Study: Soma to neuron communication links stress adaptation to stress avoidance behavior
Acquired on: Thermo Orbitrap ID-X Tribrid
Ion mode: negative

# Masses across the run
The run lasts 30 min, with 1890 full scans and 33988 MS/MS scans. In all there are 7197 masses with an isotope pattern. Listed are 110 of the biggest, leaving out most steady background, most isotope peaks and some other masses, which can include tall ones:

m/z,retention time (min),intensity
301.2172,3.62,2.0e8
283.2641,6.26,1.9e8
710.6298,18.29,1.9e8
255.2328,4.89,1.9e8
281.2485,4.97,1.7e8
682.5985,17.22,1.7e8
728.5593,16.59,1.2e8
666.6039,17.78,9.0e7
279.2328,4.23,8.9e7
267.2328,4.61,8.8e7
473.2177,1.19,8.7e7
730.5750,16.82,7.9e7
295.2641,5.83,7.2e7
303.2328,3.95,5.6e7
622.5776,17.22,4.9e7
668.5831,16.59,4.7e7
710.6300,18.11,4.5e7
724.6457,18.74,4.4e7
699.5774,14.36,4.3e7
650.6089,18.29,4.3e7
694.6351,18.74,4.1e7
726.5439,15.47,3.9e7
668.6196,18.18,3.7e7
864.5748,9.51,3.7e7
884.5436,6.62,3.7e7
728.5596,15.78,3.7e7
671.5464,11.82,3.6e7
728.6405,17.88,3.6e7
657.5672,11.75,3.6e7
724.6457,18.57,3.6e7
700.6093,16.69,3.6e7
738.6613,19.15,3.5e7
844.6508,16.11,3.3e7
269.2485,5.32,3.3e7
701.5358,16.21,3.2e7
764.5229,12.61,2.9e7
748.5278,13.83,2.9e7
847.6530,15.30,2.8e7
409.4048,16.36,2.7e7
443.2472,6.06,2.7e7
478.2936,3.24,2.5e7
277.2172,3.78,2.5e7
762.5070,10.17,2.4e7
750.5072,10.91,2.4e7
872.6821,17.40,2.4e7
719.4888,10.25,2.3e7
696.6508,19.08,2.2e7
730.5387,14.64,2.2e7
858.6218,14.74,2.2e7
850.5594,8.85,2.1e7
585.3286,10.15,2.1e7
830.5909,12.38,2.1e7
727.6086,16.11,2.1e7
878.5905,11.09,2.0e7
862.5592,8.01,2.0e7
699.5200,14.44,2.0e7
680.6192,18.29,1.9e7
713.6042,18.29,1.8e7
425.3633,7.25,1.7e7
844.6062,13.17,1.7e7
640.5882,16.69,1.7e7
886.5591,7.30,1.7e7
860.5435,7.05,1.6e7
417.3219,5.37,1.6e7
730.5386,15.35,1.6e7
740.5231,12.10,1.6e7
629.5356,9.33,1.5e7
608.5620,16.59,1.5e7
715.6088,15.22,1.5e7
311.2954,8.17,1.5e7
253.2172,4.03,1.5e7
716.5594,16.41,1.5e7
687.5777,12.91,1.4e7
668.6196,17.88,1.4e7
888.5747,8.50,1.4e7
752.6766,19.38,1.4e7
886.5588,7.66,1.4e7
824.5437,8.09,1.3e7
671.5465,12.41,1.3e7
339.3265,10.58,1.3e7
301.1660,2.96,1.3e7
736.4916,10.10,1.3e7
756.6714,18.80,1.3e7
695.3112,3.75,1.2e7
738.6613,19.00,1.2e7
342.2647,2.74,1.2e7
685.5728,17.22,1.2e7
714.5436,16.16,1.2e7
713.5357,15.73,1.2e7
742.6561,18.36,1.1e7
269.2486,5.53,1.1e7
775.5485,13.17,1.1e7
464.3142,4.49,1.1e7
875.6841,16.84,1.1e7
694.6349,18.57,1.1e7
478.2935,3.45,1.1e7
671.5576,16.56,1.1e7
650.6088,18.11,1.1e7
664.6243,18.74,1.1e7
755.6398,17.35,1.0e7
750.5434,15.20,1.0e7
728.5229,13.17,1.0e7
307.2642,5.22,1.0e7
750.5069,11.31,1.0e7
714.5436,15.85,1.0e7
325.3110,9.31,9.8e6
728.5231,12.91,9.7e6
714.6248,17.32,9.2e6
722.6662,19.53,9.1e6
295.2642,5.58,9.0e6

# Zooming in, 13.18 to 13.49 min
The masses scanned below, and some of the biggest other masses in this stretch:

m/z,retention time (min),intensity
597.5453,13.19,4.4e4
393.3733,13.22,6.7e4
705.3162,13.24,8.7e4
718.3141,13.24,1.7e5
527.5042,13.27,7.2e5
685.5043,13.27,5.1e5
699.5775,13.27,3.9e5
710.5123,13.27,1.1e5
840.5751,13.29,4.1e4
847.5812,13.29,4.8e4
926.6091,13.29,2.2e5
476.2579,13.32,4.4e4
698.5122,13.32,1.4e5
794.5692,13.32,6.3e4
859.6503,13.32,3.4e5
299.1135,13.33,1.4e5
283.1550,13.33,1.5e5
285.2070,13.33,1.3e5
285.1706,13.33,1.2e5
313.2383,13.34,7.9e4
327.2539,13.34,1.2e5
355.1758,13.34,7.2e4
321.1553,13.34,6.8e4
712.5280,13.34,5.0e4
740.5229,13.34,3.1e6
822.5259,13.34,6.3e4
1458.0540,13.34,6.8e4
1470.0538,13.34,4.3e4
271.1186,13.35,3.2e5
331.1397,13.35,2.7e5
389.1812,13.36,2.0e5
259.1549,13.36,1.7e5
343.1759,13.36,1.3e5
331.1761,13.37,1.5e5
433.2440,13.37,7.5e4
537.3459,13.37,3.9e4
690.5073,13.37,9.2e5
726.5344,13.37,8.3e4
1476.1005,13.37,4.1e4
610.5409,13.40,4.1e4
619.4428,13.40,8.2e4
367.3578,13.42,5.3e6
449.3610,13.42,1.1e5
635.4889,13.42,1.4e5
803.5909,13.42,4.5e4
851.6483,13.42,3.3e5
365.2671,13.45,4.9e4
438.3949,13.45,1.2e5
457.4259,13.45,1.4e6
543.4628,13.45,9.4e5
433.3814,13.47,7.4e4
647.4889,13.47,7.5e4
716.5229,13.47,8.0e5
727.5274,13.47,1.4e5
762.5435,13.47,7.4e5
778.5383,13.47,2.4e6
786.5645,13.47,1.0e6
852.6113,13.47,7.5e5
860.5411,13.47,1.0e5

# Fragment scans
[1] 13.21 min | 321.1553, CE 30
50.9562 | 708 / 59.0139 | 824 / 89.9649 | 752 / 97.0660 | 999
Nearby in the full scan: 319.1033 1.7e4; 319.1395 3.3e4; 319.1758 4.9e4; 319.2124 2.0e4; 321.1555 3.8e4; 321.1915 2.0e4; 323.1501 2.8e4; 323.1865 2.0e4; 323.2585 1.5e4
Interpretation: Tentative composition C14H25O8-. (p = 0.74).
Peaks: 97.0660 = C6H9O-; 59.0139 = C2H3O2-

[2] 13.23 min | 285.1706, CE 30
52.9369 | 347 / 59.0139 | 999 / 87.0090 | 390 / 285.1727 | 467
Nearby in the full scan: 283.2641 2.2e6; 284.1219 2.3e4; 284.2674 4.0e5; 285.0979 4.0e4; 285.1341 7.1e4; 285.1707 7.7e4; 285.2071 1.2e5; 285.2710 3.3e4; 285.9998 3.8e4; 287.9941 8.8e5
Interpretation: Tentative composition C15H25O5-. (p = 0.57) The spectrum may be mixed.
Peaks: 285.1727 = precursor; 87.0090 = C3H3O3-; 59.0139 = C2H3O2-

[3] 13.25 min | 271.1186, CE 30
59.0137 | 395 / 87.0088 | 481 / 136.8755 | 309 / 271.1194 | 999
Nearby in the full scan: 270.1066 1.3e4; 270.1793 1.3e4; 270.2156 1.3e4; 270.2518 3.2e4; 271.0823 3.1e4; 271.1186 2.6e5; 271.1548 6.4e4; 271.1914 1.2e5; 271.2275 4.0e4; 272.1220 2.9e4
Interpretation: Tentative composition C13H19O6-. (p = 0.85).
Peaks: 271.1194 = precursor; 87.0088 = C3H3O3-; 59.0137 = C2H3O2-

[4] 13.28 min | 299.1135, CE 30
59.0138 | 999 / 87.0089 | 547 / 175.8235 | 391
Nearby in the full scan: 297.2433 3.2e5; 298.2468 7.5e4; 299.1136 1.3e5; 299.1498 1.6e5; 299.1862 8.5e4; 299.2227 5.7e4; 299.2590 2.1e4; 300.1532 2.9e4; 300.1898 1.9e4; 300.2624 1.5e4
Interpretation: Tentative composition C14H19O7-. (p = 0.54) The spectrum may be mixed.
Peaks: 87.0089 = C3H3O3-; 59.0138 = C2H3O2-

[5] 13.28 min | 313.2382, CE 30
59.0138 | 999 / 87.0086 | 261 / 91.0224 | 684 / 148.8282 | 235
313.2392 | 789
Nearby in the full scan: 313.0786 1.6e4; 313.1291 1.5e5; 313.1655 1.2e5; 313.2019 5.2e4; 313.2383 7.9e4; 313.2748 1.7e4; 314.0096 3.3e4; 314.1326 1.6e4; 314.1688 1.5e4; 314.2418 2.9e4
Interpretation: Tentative composition C18H33O4-. (p = 0.57) The spectrum may be mixed.
Peaks: 313.2392 = precursor; 87.0086 = C3H3O3-; 59.0138 = C2H3O2-

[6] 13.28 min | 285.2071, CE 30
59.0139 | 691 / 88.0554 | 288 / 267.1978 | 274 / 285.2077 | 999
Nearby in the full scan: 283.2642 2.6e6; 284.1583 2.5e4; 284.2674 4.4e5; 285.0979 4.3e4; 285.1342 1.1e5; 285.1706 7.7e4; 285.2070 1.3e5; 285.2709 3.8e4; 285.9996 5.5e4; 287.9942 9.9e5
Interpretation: Ion C16H29O4-, likely [M-H]- of C16H30O4; structure open. (p = 0.70) The spectrum may be mixed.
Peaks: 285.2077 = precursor; 59.0139 = C2H3O2-

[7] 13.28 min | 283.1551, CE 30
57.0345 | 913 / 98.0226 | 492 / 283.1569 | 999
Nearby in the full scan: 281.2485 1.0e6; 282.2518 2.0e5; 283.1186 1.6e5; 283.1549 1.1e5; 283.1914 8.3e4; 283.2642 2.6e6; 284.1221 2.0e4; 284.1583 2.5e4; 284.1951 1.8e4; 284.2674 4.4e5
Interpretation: Ion formula C15H23O5-; adduct and structure open. This scan alone may not settle the call. (p = 0.96) The spectrum may be mixed.
Peaks: 283.1569 = precursor; 57.0345 = C3H5O-

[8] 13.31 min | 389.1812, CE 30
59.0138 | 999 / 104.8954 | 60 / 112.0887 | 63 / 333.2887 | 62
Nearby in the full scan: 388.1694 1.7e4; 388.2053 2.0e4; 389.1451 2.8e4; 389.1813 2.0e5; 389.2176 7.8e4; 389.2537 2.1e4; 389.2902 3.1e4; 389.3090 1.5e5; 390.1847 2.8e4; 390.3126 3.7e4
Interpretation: Tentative composition C18H29O9-. (p = 0.90) The spectrum may be mixed.
Peaks: 59.0138 = C2H3O2-

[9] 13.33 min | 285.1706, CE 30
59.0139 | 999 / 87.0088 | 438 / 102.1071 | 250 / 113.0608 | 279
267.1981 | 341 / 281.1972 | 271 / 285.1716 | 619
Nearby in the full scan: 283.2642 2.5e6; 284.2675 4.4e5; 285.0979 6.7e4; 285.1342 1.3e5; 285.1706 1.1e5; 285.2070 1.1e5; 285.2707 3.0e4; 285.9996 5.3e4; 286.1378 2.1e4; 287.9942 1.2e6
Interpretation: Tentative composition C15H25O5-. (p = 0.62) The spectrum may be mixed.
Peaks: 285.1716 = precursor; 113.0608 = C6H9O2-; 87.0088 = C3H3O3-; 59.0139 = C2H3O2-

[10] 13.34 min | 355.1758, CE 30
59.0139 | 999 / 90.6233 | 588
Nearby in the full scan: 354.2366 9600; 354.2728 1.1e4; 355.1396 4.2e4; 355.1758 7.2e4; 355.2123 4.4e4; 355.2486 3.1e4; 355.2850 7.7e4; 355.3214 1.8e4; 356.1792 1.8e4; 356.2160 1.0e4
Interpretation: Tentative composition C18H27O7-. This scan alone may not settle the call. (p = 0.85) The spectrum may be mixed.
Peaks: 59.0139 = C2H3O2-

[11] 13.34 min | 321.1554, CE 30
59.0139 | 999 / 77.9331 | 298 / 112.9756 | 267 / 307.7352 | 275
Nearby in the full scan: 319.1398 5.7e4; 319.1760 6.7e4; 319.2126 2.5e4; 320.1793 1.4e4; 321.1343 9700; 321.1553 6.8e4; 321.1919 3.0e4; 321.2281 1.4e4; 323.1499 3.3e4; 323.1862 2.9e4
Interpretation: Tentative composition C14H25O8-. (p = 0.59).
Peaks: 59.0139 = C2H3O2-

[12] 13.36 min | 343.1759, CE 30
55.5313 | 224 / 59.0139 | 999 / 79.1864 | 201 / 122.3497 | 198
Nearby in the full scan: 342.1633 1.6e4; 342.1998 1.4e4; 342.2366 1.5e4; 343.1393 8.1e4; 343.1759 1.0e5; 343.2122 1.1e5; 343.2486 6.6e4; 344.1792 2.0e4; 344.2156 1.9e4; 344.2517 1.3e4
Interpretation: Ion formula C17H27O7-; adduct and structure open. This scan alone may not settle the call. (p = 0.93) The spectrum may be mixed.
Peaks: 59.0139 = C2H3O2-

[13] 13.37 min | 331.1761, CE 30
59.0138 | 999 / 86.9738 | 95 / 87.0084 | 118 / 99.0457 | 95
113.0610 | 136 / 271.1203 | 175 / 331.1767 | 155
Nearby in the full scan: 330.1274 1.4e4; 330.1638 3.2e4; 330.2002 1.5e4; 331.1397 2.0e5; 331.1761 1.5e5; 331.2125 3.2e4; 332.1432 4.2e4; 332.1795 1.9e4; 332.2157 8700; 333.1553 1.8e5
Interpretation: Ion formula C16H27O7-; adduct and structure open. (p = 0.98).
Peaks: 331.1767 = precursor; 113.0610 = C6H9O2-; 99.0457 = C5H7O2-; 87.0084 = C3H3O3-; 59.0138 = C2H3O2-

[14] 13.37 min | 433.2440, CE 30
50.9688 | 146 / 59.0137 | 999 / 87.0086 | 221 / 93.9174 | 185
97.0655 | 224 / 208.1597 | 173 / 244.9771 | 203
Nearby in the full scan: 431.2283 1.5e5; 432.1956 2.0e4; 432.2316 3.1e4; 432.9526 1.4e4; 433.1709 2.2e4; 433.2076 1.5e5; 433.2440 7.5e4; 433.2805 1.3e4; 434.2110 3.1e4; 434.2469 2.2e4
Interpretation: Tentative composition C21H37O9-. (p = 0.65) The spectrum may be mixed.
Peaks: 97.0655 = C6H9O-; 87.0086 = C3H3O3-; 59.0137 = C2H3O2-

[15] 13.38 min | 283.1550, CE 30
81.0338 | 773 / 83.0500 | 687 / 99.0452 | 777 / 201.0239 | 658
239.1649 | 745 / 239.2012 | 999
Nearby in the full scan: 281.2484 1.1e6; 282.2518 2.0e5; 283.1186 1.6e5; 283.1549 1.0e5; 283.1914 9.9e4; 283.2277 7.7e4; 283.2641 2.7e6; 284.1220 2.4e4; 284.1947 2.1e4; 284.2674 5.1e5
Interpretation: Tentative composition C15H23O5-. (p = 0.90) The spectrum may be mixed.
Peaks: 239.1649 = C14H23O3- loss of CO2; 99.0452 = C5H7O2-; 83.0500 = C5H7O-; 81.0338 = C5H5O-

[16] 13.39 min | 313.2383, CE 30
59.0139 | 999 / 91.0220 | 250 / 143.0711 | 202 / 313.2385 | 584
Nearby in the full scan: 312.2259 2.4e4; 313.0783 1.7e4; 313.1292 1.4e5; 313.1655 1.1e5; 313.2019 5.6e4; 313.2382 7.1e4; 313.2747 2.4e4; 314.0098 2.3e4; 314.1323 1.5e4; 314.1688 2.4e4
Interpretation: Tentative composition C18H33O4-. (p = 0.57) The spectrum may be mixed.
Peaks: 313.2385 = precursor; 143.0711 = C7H11O3-; 59.0139 = C2H3O2-

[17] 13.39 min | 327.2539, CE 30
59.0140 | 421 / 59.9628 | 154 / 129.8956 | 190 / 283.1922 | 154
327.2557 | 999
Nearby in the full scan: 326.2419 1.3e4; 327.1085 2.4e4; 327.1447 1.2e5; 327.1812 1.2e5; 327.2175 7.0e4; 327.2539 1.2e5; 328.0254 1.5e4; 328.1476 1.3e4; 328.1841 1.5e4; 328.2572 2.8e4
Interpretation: Tentative composition C19H35O4-. (p = 0.89) The spectrum may be mixed.
Peaks: 327.2557 = precursor; 283.1922 = C16H27O4- loss of C3H8; 59.0140 = C2H3O2-

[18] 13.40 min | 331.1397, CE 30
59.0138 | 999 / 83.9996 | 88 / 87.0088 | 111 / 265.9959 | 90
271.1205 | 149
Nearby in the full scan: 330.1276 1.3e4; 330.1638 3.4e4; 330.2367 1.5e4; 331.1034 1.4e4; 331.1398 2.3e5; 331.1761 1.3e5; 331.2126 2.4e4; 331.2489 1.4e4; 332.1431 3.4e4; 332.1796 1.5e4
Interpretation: Ion formula C15H23O8-; adduct and structure open. (p = 0.99).
Peaks: 87.0088 = C3H3O3-; 59.0138 = C2H3O2-

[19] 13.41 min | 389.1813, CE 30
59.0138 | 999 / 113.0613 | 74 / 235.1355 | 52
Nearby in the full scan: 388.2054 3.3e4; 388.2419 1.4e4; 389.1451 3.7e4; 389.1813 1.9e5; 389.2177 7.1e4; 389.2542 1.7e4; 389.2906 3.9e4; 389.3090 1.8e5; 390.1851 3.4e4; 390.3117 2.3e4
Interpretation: Ion formula C18H29O9-; adduct and structure open. (p = 0.93).
Peaks: 113.0613 = C6H9O2-; 59.0138 = C2H3O2-

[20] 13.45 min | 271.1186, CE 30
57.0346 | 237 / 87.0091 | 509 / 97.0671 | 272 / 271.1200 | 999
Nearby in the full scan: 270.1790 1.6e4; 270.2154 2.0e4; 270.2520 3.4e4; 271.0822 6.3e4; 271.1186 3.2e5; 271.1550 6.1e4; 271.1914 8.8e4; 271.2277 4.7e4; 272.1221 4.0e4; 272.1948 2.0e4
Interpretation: Ion formula C13H19O6-; adduct and structure open. (p = 0.96).
Peaks: 271.1200 = precursor; 87.0091 = C3H3O3-; 57.0346 = C3H5O-

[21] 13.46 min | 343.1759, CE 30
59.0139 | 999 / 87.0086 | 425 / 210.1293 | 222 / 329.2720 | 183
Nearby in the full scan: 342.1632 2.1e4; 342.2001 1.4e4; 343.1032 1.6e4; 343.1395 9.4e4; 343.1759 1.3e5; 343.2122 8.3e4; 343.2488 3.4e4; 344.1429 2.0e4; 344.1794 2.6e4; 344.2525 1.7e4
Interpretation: Ion formula C17H27O7-; adduct and structure open. (p = 0.96).
Peaks: 87.0086 = C3H3O3-; 59.0139 = C2H3O2-

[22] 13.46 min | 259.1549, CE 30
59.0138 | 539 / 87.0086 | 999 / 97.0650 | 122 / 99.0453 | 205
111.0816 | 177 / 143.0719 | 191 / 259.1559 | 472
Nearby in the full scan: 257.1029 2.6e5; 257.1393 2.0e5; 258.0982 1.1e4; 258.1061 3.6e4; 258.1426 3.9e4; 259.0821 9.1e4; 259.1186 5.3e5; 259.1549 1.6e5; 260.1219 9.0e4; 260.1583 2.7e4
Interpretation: Ion formula C13H23O5-; adduct and structure open. (p = 1.00).
Peaks: 259.1559 = precursor; 143.0719 = C7H11O3-; 111.0816 = C7H11O-; 99.0453 = C5H7O2-; 97.0650 = C6H9O-; 87.0086 = C3H3O3-; 59.0138 = C2H3O2-

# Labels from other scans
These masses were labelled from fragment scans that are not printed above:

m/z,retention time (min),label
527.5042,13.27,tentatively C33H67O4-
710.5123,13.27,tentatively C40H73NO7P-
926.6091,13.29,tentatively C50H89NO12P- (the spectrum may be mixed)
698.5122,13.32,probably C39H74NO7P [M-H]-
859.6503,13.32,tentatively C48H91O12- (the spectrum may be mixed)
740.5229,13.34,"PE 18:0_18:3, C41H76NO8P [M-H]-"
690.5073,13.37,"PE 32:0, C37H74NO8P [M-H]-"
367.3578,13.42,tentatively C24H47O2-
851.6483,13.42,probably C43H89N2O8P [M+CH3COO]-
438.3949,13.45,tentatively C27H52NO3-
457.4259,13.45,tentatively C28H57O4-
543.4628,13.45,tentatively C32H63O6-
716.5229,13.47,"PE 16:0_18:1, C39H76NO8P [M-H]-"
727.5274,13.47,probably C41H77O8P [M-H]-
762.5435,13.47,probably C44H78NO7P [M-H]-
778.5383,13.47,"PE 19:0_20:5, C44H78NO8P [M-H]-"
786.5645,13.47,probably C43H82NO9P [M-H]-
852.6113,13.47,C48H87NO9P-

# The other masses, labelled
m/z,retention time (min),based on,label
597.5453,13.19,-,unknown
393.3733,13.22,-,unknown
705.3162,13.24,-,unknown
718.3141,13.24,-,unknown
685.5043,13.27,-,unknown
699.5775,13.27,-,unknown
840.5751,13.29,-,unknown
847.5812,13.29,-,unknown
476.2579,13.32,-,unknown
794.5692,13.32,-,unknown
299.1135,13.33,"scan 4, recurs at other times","tentatively C14H19O7- (the spectrum may be mixed) (perhaps background, or a peak's tail)"
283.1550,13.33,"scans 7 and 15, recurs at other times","probably C15H23O5- (the spectrum may be mixed) (perhaps background, or a peak's tail)"
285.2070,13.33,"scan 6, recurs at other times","probably C16H30O4 [M-H]- (the spectrum may be mixed) (perhaps background, or a peak's tail)"
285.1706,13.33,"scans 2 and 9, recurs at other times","tentatively C15H25O5- (the spectrum may be mixed) (perhaps background, or a peak's tail)"
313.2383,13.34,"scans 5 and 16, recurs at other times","tentatively C18H33O4- (the spectrum may be mixed) (perhaps background, or a peak's tail)"
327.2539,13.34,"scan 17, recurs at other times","tentatively C19H35O4- (the spectrum may be mixed) (perhaps background, or a peak's tail)"
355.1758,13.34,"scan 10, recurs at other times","tentatively C18H27O7- (the spectrum may be mixed) (perhaps background, or a peak's tail)"
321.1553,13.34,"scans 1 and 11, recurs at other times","tentatively C14H25O8- (perhaps background, or a peak's tail)"
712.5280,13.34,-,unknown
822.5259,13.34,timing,probably [M-H+CH3COONa]- of the molecule that gives 740.5229 (PE 18:0_18:3)
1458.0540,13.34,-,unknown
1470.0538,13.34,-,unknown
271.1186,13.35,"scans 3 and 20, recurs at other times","tentatively C13H19O6- (perhaps background, or a peak's tail)"
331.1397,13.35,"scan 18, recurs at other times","C15H23O8- (perhaps background, or a peak's tail)"
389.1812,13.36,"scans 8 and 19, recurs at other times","tentatively C18H29O9- (the spectrum may be mixed) (perhaps background, or a peak's tail)"
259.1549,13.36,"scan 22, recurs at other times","C13H23O5- (perhaps background, or a peak's tail)"
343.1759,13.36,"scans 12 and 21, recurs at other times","probably C17H27O7- (the spectrum may be mixed) (perhaps background, or a peak's tail)"
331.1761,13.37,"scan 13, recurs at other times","C16H27O7- (perhaps background, or a peak's tail)"
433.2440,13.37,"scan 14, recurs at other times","tentatively C21H37O9- (the spectrum may be mixed) (perhaps background, or a peak's tail)"
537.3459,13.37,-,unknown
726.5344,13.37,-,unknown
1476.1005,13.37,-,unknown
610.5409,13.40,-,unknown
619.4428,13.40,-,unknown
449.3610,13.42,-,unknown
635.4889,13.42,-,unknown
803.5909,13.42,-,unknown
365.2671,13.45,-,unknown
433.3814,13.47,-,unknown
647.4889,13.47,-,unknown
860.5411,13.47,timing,probably [M-H+CH3COONa]- of the molecule that gives 778.5383 (PE 19:0_20:5)

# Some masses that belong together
- At 13.34 min, 2 masses probably come from one molecule, PE 18:0_18:3 (C41H76NO8P): 740.5229 [M-H]- and 822.5259 [M-H+CH3COONa]-.
- At 13.47 min, 2 masses probably come from one molecule, PE 19:0_20:5 (C44H78NO8P): 778.5383 [M-H]- and 860.5411 [M-H+CH3COONa]-.